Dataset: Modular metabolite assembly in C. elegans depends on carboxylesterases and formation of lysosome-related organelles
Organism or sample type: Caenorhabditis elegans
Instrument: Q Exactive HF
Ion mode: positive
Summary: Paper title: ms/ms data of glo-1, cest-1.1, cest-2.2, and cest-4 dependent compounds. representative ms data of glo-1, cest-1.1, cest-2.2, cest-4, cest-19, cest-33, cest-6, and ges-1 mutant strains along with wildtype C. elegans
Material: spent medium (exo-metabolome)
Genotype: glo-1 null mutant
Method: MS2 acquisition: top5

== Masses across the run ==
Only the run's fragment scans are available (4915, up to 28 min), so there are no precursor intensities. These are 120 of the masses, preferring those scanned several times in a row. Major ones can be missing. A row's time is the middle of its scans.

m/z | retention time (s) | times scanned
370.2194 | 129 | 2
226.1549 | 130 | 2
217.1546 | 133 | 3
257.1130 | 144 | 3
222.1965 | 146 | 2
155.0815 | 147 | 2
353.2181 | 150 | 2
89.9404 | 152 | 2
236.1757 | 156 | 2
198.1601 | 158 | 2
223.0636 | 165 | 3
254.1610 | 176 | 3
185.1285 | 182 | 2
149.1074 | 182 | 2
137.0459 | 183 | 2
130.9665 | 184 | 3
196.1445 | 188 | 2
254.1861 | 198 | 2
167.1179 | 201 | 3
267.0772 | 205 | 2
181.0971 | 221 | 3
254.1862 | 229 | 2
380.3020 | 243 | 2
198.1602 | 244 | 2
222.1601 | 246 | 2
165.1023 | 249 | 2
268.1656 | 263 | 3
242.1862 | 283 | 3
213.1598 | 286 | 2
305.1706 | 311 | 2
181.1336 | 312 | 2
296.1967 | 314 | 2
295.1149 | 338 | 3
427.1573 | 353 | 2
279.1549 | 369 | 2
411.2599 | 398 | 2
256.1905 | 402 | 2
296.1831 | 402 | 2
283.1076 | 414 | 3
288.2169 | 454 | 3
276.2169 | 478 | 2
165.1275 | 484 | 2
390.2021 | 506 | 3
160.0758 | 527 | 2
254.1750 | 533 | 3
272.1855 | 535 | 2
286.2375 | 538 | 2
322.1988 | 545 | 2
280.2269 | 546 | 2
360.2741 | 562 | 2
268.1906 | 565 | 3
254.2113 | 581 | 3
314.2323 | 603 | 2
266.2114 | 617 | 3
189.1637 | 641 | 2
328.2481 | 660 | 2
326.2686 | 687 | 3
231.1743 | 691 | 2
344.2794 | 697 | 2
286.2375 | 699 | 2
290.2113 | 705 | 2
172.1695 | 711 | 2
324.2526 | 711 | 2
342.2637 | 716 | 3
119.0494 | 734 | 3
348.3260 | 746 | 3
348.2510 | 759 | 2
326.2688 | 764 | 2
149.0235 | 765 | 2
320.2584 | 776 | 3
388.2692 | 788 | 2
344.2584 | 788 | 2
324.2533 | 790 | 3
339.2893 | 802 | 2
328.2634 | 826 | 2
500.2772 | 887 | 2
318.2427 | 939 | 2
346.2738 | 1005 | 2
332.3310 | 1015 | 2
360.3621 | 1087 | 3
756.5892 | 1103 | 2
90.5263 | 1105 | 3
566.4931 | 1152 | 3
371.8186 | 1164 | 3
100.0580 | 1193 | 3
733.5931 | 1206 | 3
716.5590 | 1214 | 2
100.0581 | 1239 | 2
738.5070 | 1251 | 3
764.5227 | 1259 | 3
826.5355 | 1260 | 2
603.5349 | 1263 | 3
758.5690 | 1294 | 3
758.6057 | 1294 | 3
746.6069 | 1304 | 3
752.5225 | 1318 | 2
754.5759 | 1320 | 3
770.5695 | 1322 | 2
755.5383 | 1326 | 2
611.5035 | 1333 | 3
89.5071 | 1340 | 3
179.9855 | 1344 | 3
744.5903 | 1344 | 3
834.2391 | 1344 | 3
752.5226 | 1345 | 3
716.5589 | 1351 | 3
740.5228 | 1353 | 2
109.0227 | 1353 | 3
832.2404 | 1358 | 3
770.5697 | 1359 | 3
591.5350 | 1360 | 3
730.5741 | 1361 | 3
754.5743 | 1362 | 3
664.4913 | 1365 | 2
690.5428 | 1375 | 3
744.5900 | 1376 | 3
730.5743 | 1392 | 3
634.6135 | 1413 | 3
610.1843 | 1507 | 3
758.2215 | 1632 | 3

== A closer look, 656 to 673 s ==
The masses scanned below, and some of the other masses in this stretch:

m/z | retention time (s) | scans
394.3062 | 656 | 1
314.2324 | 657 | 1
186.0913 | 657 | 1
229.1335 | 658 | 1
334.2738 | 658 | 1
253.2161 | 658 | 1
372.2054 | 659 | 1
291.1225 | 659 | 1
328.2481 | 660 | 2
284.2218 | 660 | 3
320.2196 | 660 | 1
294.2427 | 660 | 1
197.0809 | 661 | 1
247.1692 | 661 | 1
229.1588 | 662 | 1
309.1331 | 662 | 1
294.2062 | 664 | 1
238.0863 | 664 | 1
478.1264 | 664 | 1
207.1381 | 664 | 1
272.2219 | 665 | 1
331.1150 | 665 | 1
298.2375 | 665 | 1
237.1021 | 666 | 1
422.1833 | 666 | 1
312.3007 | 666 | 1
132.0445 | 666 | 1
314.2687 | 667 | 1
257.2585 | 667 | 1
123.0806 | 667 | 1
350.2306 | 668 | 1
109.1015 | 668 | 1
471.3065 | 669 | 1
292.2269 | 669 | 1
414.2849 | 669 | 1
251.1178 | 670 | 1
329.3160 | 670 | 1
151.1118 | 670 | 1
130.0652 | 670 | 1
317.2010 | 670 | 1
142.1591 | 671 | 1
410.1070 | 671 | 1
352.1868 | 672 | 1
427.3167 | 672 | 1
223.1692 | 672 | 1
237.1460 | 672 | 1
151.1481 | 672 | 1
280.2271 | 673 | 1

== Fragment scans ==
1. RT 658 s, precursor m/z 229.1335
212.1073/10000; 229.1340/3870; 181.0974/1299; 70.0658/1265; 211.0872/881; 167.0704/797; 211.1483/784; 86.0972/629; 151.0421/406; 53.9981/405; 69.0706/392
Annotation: Ion formula C14H17N2O+; adduct and structure open.
Peak assignments:
- 53.9981 = C2NO+
- 70.0658 = C4H8N+
- 86.0972 = C5H12N+
- 212.1073 = C14H14NO+
- 229.1340 = C14H17N2O+ precursor

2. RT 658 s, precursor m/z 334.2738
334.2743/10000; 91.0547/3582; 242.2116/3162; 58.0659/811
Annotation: Ion C21H36NO2+, likely [M]+ of C21H36NO2; structure open. Class: Benzene and substituted derivatives.
Peak assignments:
- 58.0659 = C3H8N+
- 91.0547 = C7H7+
- 242.2116 = C14H28NO2+
- 334.2743 = C21H36NO2+ precursor
Chance of each structure for C21H36NO2 [M]+:
- C[N+](C)(CCCCCCCCCCCC(=O)O)Cc1ccccc1 (in silico): 0.20
- not listed: 0.80

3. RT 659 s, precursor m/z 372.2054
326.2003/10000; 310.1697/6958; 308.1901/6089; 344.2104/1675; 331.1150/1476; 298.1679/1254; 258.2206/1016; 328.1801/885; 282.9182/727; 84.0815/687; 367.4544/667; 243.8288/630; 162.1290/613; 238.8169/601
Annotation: Precursor loses CH2O2 to 326.2003, CH2O2 + H2O to 308.1901. Low-mass fragments fit 84.0815 C5H10N+. Tentative formulas, best first: C15H34NO7S+, score 0.11. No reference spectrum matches.

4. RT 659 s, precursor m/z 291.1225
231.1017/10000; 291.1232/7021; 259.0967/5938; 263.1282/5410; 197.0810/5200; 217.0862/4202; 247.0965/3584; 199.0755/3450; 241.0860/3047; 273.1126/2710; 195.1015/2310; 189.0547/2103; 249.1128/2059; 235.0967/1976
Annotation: Ion formula C16H19O5+; adduct and structure open.
Peak assignments:
- 189.0547 = C11H9O3+
- 195.1015 = C11H15O3+
- 197.0810 = C10H13O4+
- 199.0755 = C13H11O2+
- 217.0862 = C13H13O3+
- 231.1017 = C14H15O3+
- 235.0967 = C13H15O4+
- 241.0860 = C15H13O3+
- 249.1128 = C14H17O4+
- 259.0967 = C15H15O4+
- 263.1282 = C15H19O4+
- 273.1126 = C16H17O4+
- 291.1232 = C16H19O5+ precursor

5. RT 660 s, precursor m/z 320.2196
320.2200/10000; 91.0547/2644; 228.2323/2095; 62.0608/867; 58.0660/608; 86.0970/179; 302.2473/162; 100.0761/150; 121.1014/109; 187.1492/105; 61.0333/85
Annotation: A weak lead: NAE 15:2;O, C17H31NO3, [M+Na]+. Another ion of the same compound would help confirm this.
Peak assignments:
- 58.0660 = C3H8N+
- 62.0608 = C2H8NO+
- 86.0970 = C5H12N+
- 91.0547 = C7H7+
- 100.0761 = C5H10NO+
- 121.1014 = C9H13+
- 228.2323 = C14H30NO+
- 320.2200 = C17H31NNaO3+ precursor

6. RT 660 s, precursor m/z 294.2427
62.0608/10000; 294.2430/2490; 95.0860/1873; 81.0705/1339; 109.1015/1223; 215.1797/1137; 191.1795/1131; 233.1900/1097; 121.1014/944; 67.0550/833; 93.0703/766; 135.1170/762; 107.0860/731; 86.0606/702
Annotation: Lipid: NAE 16:3 (C18H31NO2, [M+H]+). The chain is known only by its carbons and double bonds.
Peak assignments:
- 62.0608 = C2H8NO+
- 67.0550 = C5H7+
- 81.0705 = C6H9+
- 86.0606 = C4H8NO+
- 93.0703 = C7H9+
- 95.0860 = C7H11+
- 107.0860 = C8H11+
- 109.1015 = C8H13+
- 121.1014 = C9H13+
- 135.1170 = C10H15+
- 191.1795 = C14H23+
- 215.1797 = C16H23+
- 233.1900 = C16H25O+
- 294.2430 = C18H32NO2+ precursor

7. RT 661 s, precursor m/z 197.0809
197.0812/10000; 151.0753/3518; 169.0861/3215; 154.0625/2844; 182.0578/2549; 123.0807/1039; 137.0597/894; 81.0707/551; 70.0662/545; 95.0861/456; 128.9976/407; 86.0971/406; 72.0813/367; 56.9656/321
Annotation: Precursor loses CO to 169.0861, CH2O2 to 151.0753, C2H4O2 to 137.0597, C2H2O3 to 123.0807. Low-mass fragments fit 123.0807 C8H11O+, 95.0861 C7H11+. No formula scored well. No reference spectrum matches.

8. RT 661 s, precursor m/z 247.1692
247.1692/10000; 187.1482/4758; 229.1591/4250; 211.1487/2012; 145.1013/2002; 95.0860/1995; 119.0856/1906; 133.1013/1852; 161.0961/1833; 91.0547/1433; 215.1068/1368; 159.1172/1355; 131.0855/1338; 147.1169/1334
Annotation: Ion formula C16H23O2+; adduct and structure open.
Peak assignments:
- 91.0547 = C7H7+
- 95.0860 = C7H11+
- 119.0856 = C9H11+
- 131.0855 = C10H11+
- 133.1013 = C10H13+
- 145.1013 = C11H13+
- 147.1169 = C11H15+
- 159.1172 = C12H15+
- 161.0961 = C11H13O+
- 187.1482 = C14H19+
- 211.1487 = C16H19+
- 229.1591 = C16H21O+
- 247.1692 = C16H23O2+ precursor

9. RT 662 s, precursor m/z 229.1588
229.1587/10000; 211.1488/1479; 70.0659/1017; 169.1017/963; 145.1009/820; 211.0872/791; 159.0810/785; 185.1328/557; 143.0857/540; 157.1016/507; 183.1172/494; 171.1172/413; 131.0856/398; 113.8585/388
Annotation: Precursor loses H2O to 211.1488, C2H6O to 183.1172. Low-mass fragments fit 171.1172 C13H15+, 169.1017 C13H13+, 157.1016 C12H13+, 143.0857 C11H11+, 131.0856 C10H11+. No formula scored well. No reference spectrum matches.

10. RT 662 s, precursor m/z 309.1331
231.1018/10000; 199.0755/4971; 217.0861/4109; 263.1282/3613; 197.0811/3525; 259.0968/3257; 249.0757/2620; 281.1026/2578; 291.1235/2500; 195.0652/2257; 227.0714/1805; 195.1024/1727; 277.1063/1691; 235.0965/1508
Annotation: Ion C16H21O6+, likely [M+H]+ of C16H20O6; structure open. Class: Prenol lipids.
Peak assignments:
- 195.0652 = C10H11O4+
- 195.1024 = C11H15O3+
- 197.0811 = C10H13O4+
- 199.0755 = C13H11O2+
- 217.0861 = C13H13O3+
- 227.0714 = C14H11O3+
- 231.1018 = C14H15O3+
- 235.0965 = C13H15O4+
- 259.0968 = C15H15O4+
- 263.1282 = C15H19O4+
- 281.1026 = C14H17O6+
- 291.1235 = C16H19O5+

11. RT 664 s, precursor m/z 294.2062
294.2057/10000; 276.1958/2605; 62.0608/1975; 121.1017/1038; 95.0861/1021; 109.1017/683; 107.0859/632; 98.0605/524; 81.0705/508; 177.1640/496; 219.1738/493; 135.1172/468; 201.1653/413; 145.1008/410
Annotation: Precursor loses H2O to 276.1958. Low-mass fragments fit 135.1172 C10H15+, 121.1017 C9H13+, 109.1017 C8H13+, 107.0859 C8H11+, 98.0605 C5H8NO+, 95.0861 C7H11+, 81.0705 C6H9+, 62.0608 C2H8NO+. No formula scored well. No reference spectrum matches.

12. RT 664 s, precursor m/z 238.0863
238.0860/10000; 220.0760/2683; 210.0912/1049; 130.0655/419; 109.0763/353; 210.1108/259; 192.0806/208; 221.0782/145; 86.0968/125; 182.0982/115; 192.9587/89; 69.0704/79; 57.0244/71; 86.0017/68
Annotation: Best ion formula, uncertain: C15H12NO2+. This spectrum alone may not be enough to confirm it.
Peak assignments:
- 130.0655 = C9H8N+
- 192.0806 = C14H10N+
- 220.0760 = C15H10NO+
- 238.0860 = C15H12NO2+ precursor
Chance of each structure for C15H11NO2 [M+H]+:
- 3-[(2-hydroxyphenyl)methylidene]-1H-indol-2-one, O=C1Nc2ccccc2C1=Cc1ccccc1O: 0.07
- 3-[(4-hydroxyphenyl)methylidene]-1H-indol-2-one, O=C1Nc2ccccc2C1=Cc1ccc(O)cc1: 0.05
- 2-[(2-hydroxyphenyl)methylidene]-1H-indol-3-one, O=C1C(=Cc2ccccc2O)Nc2ccccc21: 0.03
- not listed: 0.85

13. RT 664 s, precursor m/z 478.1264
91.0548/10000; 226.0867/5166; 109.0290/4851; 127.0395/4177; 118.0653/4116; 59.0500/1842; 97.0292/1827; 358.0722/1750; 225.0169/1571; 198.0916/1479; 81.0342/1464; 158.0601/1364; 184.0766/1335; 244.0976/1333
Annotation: Ion C22H25NO9P+, likely [M+H]+ of C22H24NO9P; structure open. Class: Indoles and derivatives.
Peak assignments:
- 59.0500 = C3H7O+
- 81.0342 = C5H5O+
- 91.0548 = C7H7+
- 97.0292 = C5H5O2+
- 109.0290 = C6H5O2+
- 118.0653 = C8H8N+
- 127.0395 = C6H7O3+
- 158.0601 = C10H8NO+
- 184.0766 = C12H10NO+
- 198.0916 = C13H12NO+
- 225.0169 = C6H10O7P+
- 226.0867 = C14H12NO2+
- 244.0976 = C14H14NO3+
- 358.0722 = C21H12NO5+
Chance of each structure for C22H24NO9P [M+H]+:
- O=C(Cc1ccccc1)OCC1OC(n2ccc3ccccc32)C(O)C(OP(=O)(O)O)C1O (in silico): 0.15
- O=C(Cc1ccccc1)OC1C(OP(=O)(O)O)C(O)C(CO)OC1n1ccc2ccccc21: 0.09
- not listed: 0.76

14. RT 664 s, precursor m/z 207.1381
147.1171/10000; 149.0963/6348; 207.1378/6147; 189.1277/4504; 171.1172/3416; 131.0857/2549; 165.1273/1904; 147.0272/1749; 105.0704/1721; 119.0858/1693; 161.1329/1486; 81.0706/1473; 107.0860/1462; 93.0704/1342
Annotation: Ion formula C13H19O2+; adduct and structure open.
Peak assignments:
- 81.0706 = C6H9+
- 93.0704 = C7H9+
- 105.0704 = C8H9+
- 107.0860 = C8H11+
- 119.0858 = C9H11+
- 131.0857 = C10H11+
- 147.1171 = C11H15+
- 149.0963 = C10H13O+
- 161.1329 = C12H17+
- 165.1273 = C11H17O+
- 171.1172 = C13H15+
- 189.1277 = C13H17O+
- 207.1378 = C13H19O2+ precursor

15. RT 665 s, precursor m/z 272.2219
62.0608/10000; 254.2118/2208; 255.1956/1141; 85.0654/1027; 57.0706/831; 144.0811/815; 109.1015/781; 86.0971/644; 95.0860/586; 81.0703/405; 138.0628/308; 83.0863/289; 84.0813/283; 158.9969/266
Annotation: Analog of N-lauroylethanolamine (CCCCCCCCCCCC(=O)NCCO); mass difference +27.9949, +CO. That gives C15H29NO3 ([M+H]+). The formula is firmer than the structure.
Peak assignments:
- 57.0706 = C4H9+
- 62.0608 = C2H8NO+
- 81.0703 = C6H9+
- 83.0863 = C6H11+
- 85.0654 = C5H9O+
- 95.0860 = C7H11+
- 109.1015 = C8H13+
- 254.2118 = C15H28NO2+
- 255.1956 = C15H27O3+

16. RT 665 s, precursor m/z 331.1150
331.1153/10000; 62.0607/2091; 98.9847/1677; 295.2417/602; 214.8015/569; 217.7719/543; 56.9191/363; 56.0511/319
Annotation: Comes out with scan 10, and together they fit one molecule, C16H20O6, as [M+H]+ there and [M+Na]+ here. The ion is then C16H20NaO6+.

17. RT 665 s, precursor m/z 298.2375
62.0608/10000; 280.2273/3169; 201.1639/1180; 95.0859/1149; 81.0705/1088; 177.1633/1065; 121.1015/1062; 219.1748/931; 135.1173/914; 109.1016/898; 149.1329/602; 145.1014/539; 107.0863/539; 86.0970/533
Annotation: Ion formula C17H32NO3+; adduct and structure open.
Peak assignments:
- 62.0608 = C2H8NO+
- 81.0705 = C6H9+
- 86.0970 = C5H12N+
- 95.0859 = C7H11+
- 107.0863 = C8H11+
- 109.1016 = C8H13+
- 121.1015 = C9H13+
- 135.1173 = C10H15+
- 145.1014 = C11H13+
- 149.1329 = C11H17+
- 201.1639 = C15H21+
- 219.1748 = C15H23O+

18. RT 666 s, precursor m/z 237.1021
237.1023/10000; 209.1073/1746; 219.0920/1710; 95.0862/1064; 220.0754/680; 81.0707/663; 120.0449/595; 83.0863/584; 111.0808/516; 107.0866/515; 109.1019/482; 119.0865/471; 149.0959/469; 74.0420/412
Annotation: Ion C15H13N2O+, likely [M+H]+ of C15H12N2O; structure open.

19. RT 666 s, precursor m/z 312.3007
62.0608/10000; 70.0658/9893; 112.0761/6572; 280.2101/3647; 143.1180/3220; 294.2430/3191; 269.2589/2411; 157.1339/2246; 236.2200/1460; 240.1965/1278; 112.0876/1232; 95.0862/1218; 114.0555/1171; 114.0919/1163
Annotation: Low-mass fragments fit 157.1339 C8H17N2O+, 143.1180 C7H15N2O+, 114.0919 C6H12NO+, 112.0876 C5H10N3+, 112.0761 C6H10NO+, 95.0862 C7H11+, 70.0658 C4H8N+, 62.0608 C2H8NO+. Commonly read as 70.0658 (proline immonium), though other structures fit. Tentative formulas, best first: C18H38N3O+, score 0.31. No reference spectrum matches.

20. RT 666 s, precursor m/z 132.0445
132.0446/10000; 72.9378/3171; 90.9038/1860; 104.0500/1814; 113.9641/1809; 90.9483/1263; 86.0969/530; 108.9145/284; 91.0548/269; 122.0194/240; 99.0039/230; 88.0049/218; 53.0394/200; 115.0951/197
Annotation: Ion formula C8H6NO+; adduct and structure open. May be an in-source fragment.

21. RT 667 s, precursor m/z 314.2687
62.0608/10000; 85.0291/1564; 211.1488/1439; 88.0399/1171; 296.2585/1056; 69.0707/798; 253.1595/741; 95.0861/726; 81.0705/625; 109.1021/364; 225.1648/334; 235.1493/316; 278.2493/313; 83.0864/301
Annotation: Ion C18H36NO3+, likely [M+H]+ of C18H35NO3; structure open. Class: Organonitrogen compounds.
Peak assignments:
- 62.0608 = C2H8NO+
- 69.0707 = C5H9+
- 81.0705 = C6H9+
- 85.0291 = C4H5O2+
- 88.0399 = C3H6NO2+
- 95.0861 = C7H11+

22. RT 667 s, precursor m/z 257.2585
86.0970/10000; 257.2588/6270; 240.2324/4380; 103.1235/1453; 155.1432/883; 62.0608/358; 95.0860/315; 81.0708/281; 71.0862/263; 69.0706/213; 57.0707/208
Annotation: [M+H]+ of C15H32N2O; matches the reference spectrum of CCCCCCCCCC(=O)NCCCCCN.
Peak assignments:
- 57.0707 = C4H9+
- 69.0706 = C5H9+
- 71.0862 = C5H11+
- 81.0708 = C6H9+
- 86.0970 = C5H12N+
- 95.0860 = C7H11+
- 103.1235 = C5H15N2+
- 155.1432 = C10H19O+
- 240.2324 = C15H30NO+
- 257.2588 = C15H33N2O+ precursor

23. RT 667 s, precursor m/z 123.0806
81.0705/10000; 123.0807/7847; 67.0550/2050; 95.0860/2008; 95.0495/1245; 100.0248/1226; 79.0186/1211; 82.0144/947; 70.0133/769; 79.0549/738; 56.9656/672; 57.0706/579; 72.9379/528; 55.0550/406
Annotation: Ion C8H11O+, likely [M+H]+ of C8H10O; structure open.
Peak assignments:
- 55.0550 = C4H7+
- 57.0706 = C4H9+
- 67.0550 = C5H7+
- 79.0186 = C5H3O+
- 79.0549 = C6H7+
- 81.0705 = C6H9+
- 95.0495 = C6H7O+
- 95.0860 = C7H11+
- 123.0807 = C8H11O+ precursor
Chance of each structure for C8H10O [M+H]+:
- 4-Ethylphenol, CCc1ccc(O)cc1: 0.03
- 1-Phenylethanol, CC(O)c1ccccc1: 0.03
- 2-Ethylphenol, CCc1ccccc1O: 0.03
- 2-Methylbenzyl alcohol, Cc1ccccc1CO: 0.03
- not listed: 0.88

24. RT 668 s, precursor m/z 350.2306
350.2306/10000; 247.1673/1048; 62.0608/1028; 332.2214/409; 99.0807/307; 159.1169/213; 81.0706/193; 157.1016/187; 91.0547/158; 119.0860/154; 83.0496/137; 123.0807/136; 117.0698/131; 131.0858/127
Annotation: A weak lead: NAE 16:2;O2, C18H33NO4, [M+Na]+. Another ion of the same compound would help confirm this.
Peak assignments:
- 62.0608 = C2H8NO+
- 81.0706 = C6H9+
- 83.0496 = C5H7O+
- 91.0547 = C7H7+
- 99.0807 = C6H11O+
- 117.0698 = C9H9+
- 119.0860 = C9H11+
- 123.0807 = C8H11O+
- 131.0858 = C10H11+
- 157.1016 = C12H13+
- 159.1169 = C12H15+
- 247.1673 = C14H24NaO2+
- 332.2214 = C18H31NNaO3+
- 350.2306 = C18H33NNaO4+ precursor

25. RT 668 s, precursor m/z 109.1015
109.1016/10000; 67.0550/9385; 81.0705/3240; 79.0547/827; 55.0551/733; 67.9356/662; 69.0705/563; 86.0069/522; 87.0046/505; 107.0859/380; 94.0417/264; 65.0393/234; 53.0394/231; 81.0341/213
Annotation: Ion formula C8H13+; adduct and structure open.
Peak assignments:
- 55.0551 = C4H7+
- 67.0550 = C5H7+
- 69.0705 = C5H9+
- 79.0547 = C6H7+
- 81.0705 = C6H9+
- 109.1016 = C8H13+ precursor

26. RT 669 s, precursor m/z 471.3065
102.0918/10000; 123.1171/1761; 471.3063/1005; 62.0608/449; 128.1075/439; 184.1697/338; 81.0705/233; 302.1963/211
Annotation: Best ion formula, uncertain: C24H43N2O7+.
Peak assignments:
- 62.0608 = C2H8NO+
- 102.0918 = C5H12NO+
- 123.1171 = C9H15+
- 128.1075 = C7H14NO+
- 471.3063 = C24H43N2O7+ precursor

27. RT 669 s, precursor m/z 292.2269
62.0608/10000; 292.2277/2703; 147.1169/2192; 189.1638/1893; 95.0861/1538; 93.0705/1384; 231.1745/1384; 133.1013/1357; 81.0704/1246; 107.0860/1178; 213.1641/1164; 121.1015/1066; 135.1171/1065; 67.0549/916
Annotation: [M+H]+ of NAE 16:4, C18H29NO2 (rule-based lipid annotation).
Peak assignments:
- 62.0608 = C2H8NO+
- 67.0549 = C5H7+
- 81.0704 = C6H9+
- 93.0705 = C7H9+
- 95.0861 = C7H11+
- 107.0860 = C8H11+
- 121.1015 = C9H13+
- 133.1013 = C10H13+
- 135.1171 = C10H15+
- 147.1169 = C11H15+
- 189.1638 = C14H21+
- 213.1641 = C16H21+
- 231.1745 = C16H23O+
- 292.2277 = C18H30NO2+ precursor

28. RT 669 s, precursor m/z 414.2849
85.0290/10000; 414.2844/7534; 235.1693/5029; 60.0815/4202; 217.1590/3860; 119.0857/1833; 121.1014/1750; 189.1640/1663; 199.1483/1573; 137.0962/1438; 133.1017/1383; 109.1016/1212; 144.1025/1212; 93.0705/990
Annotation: [M+H]+ of CAR 15:2;O2, C22H39NO6 (rule-based lipid annotation).
Peak assignments:
- 60.0815 = C3H10N+
- 85.0290 = C4H5O2+
- 93.0705 = C7H9+
- 109.1016 = C8H13+
- 119.0857 = C9H11+
- 121.1014 = C9H13+
- 133.1017 = C10H13+
- 137.0962 = C9H13O+
- 144.1025 = C7H14NO2+
- 189.1640 = C14H21+
- 199.1483 = C15H19+
- 217.1590 = C15H21O+
- 235.1693 = C15H23O2+
- 414.2844 = C22H40NO6+ precursor

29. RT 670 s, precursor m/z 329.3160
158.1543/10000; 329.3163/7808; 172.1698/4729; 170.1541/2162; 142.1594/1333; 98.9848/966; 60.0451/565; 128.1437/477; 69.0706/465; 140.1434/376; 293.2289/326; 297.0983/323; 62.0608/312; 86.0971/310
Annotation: Ion formula C19H41N2O2+; adduct and structure open.
Peak assignments:
- 60.0451 = C2H6NO+
- 69.0706 = C5H9+
- 128.1437 = C8H18N+
- 142.1594 = C9H20N+
- 158.1543 = C9H20NO+
- 170.1541 = C10H20NO+
- 172.1698 = C10H22NO+
- 329.3163 = C19H41N2O2+ precursor

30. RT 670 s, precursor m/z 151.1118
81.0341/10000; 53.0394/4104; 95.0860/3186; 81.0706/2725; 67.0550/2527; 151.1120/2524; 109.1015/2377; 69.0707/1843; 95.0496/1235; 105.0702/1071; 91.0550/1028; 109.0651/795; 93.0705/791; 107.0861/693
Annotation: Ion formula C10H15O+; adduct and structure open.
Peak assignments:
- 53.0394 = C4H5+
- 67.0550 = C5H7+
- 69.0707 = C5H9+
- 81.0341 = C5H5O+
- 81.0706 = C6H9+
- 91.0550 = C7H7+
- 93.0705 = C7H9+
- 95.0496 = C6H7O+
- 95.0860 = C7H11+
- 105.0702 = C8H9+
- 107.0861 = C8H11+
- 109.0651 = C7H9O+
- 109.1015 = C8H13+
- 151.1120 = C10H15O+ precursor

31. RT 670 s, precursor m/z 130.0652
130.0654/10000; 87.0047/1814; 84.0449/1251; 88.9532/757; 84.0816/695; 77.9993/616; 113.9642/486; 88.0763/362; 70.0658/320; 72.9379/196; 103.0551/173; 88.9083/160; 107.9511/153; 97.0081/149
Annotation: Best ion formula, uncertain: C9H8N+. This spectrum alone may not be enough to confirm it.

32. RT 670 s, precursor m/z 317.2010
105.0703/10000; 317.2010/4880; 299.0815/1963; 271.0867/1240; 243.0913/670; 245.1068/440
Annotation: Best ion formula, uncertain: C22H25N2+.
Peak assignments:
- 105.0703 = C8H9+
- 317.2010 = C22H25N2+ precursor

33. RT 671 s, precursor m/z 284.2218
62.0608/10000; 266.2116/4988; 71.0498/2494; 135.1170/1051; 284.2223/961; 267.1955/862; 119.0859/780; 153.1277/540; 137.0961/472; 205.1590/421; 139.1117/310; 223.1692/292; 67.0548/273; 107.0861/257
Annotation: Ion formula C16H30NO3+; adduct and structure open.
Peak assignments:
- 62.0608 = C2H8NO+
- 71.0498 = C4H7O+
- 119.0859 = C9H11+
- 135.1170 = C10H15+
- 137.0961 = C9H13O+
- 153.1277 = C10H17O+
- 205.1590 = C14H21O+
- 266.2116 = C16H28NO2+
- 284.2223 = C16H30NO3+ precursor

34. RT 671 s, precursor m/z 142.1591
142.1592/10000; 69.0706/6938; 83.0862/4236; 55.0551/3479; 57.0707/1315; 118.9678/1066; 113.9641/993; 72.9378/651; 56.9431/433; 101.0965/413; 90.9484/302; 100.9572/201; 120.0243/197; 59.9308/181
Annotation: Ion formula C9H20N+; adduct and structure open.
Peak assignments:
- 55.0551 = C4H7+
- 57.0707 = C4H9+
- 69.0706 = C5H9+
- 83.0862 = C6H11+
- 142.1592 = C9H20N+ precursor

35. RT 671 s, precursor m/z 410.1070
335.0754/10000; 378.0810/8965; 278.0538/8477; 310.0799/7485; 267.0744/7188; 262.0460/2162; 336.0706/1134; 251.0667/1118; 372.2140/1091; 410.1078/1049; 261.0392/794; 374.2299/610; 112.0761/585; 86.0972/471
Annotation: Precursor loses C2H5NO2 to 335.0754. Low-mass fragments fit 112.0761 C6H10NO+. No formula scored well. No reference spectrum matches.

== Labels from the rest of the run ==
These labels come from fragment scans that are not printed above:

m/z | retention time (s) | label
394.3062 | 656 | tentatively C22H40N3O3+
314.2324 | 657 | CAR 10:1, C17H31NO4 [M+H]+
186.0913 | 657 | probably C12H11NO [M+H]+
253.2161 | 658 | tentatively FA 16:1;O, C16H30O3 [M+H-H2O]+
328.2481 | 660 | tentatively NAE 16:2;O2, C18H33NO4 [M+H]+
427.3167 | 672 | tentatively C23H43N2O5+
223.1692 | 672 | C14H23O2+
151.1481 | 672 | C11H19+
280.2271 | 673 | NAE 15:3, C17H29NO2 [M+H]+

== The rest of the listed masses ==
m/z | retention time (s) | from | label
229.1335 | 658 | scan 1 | C14H17N2O+
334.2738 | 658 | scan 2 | probably C21H36NO2 [M]+
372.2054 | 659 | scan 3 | unknown
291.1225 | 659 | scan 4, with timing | probably [M+H-H2O]+ of the molecule that gives 309.1331 (C16H20O6)
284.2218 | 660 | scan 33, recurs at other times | C16H30NO3+ (perhaps background, or a peak's tail)
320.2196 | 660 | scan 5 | tentatively NAE 15:2;O, C17H31NO3 [M+Na]+
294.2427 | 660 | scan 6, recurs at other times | NAE 16:3, C18H31NO2 [M+H]+ (perhaps background, or a peak's tail)
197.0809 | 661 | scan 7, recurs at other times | unknown (perhaps background, or a peak's tail)
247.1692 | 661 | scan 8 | C16H23O2+
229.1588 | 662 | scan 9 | unknown
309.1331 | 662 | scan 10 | probably C16H20O6 [M+H]+
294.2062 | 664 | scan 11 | unknown
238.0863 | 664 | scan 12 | tentatively C15H12NO2+
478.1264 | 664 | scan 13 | probably C22H24NO9P [M+H]+
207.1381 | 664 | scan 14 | C13H19O2+
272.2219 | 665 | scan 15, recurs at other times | probably C15H29NO3 [M+H]+ (perhaps background, or a peak's tail)
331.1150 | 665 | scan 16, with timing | probably [M+Na]+ of the molecule that gives 309.1331 (C16H20O6)
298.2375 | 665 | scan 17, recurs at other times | C17H32NO3+ (perhaps background, or a peak's tail)
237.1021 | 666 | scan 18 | probably C15H12N2O [M+H]+
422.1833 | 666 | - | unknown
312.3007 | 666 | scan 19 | unknown
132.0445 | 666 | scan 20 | probably C8H6NO+
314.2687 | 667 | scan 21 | probably C18H35NO3 [M+H]+
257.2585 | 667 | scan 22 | putatively CCCCCCCCCC(=O)NCCCCCN, C15H32N2O [M+H]+
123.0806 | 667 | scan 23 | probably C8H10O [M+H]+
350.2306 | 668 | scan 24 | tentatively NAE 16:2;O2, C18H33NO4 [M+Na]+
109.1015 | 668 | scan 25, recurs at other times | C8H13+ (perhaps background, or a peak's tail)
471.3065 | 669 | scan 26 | tentatively C24H43N2O7+
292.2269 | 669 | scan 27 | NAE 16:4, C18H29NO2 [M+H]+
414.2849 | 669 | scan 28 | CAR 15:2;O2, C22H39NO6 [M+H]+
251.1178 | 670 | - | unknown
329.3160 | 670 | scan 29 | C19H41N2O2+
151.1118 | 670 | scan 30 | C10H15O+
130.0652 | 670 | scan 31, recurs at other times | tentatively C9H8N+ (perhaps background, or a peak's tail)
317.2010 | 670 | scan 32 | tentatively C22H25N2+
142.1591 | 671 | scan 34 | C9H20N+
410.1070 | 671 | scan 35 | unknown
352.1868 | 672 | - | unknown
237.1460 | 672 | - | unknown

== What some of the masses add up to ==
- At 662 s, 3 masses probably come from one molecule, C16H20O6: 309.1331 [M+H]+, 331.1150 [M+Na]+ and 291.1225 [M+H-H2O]+.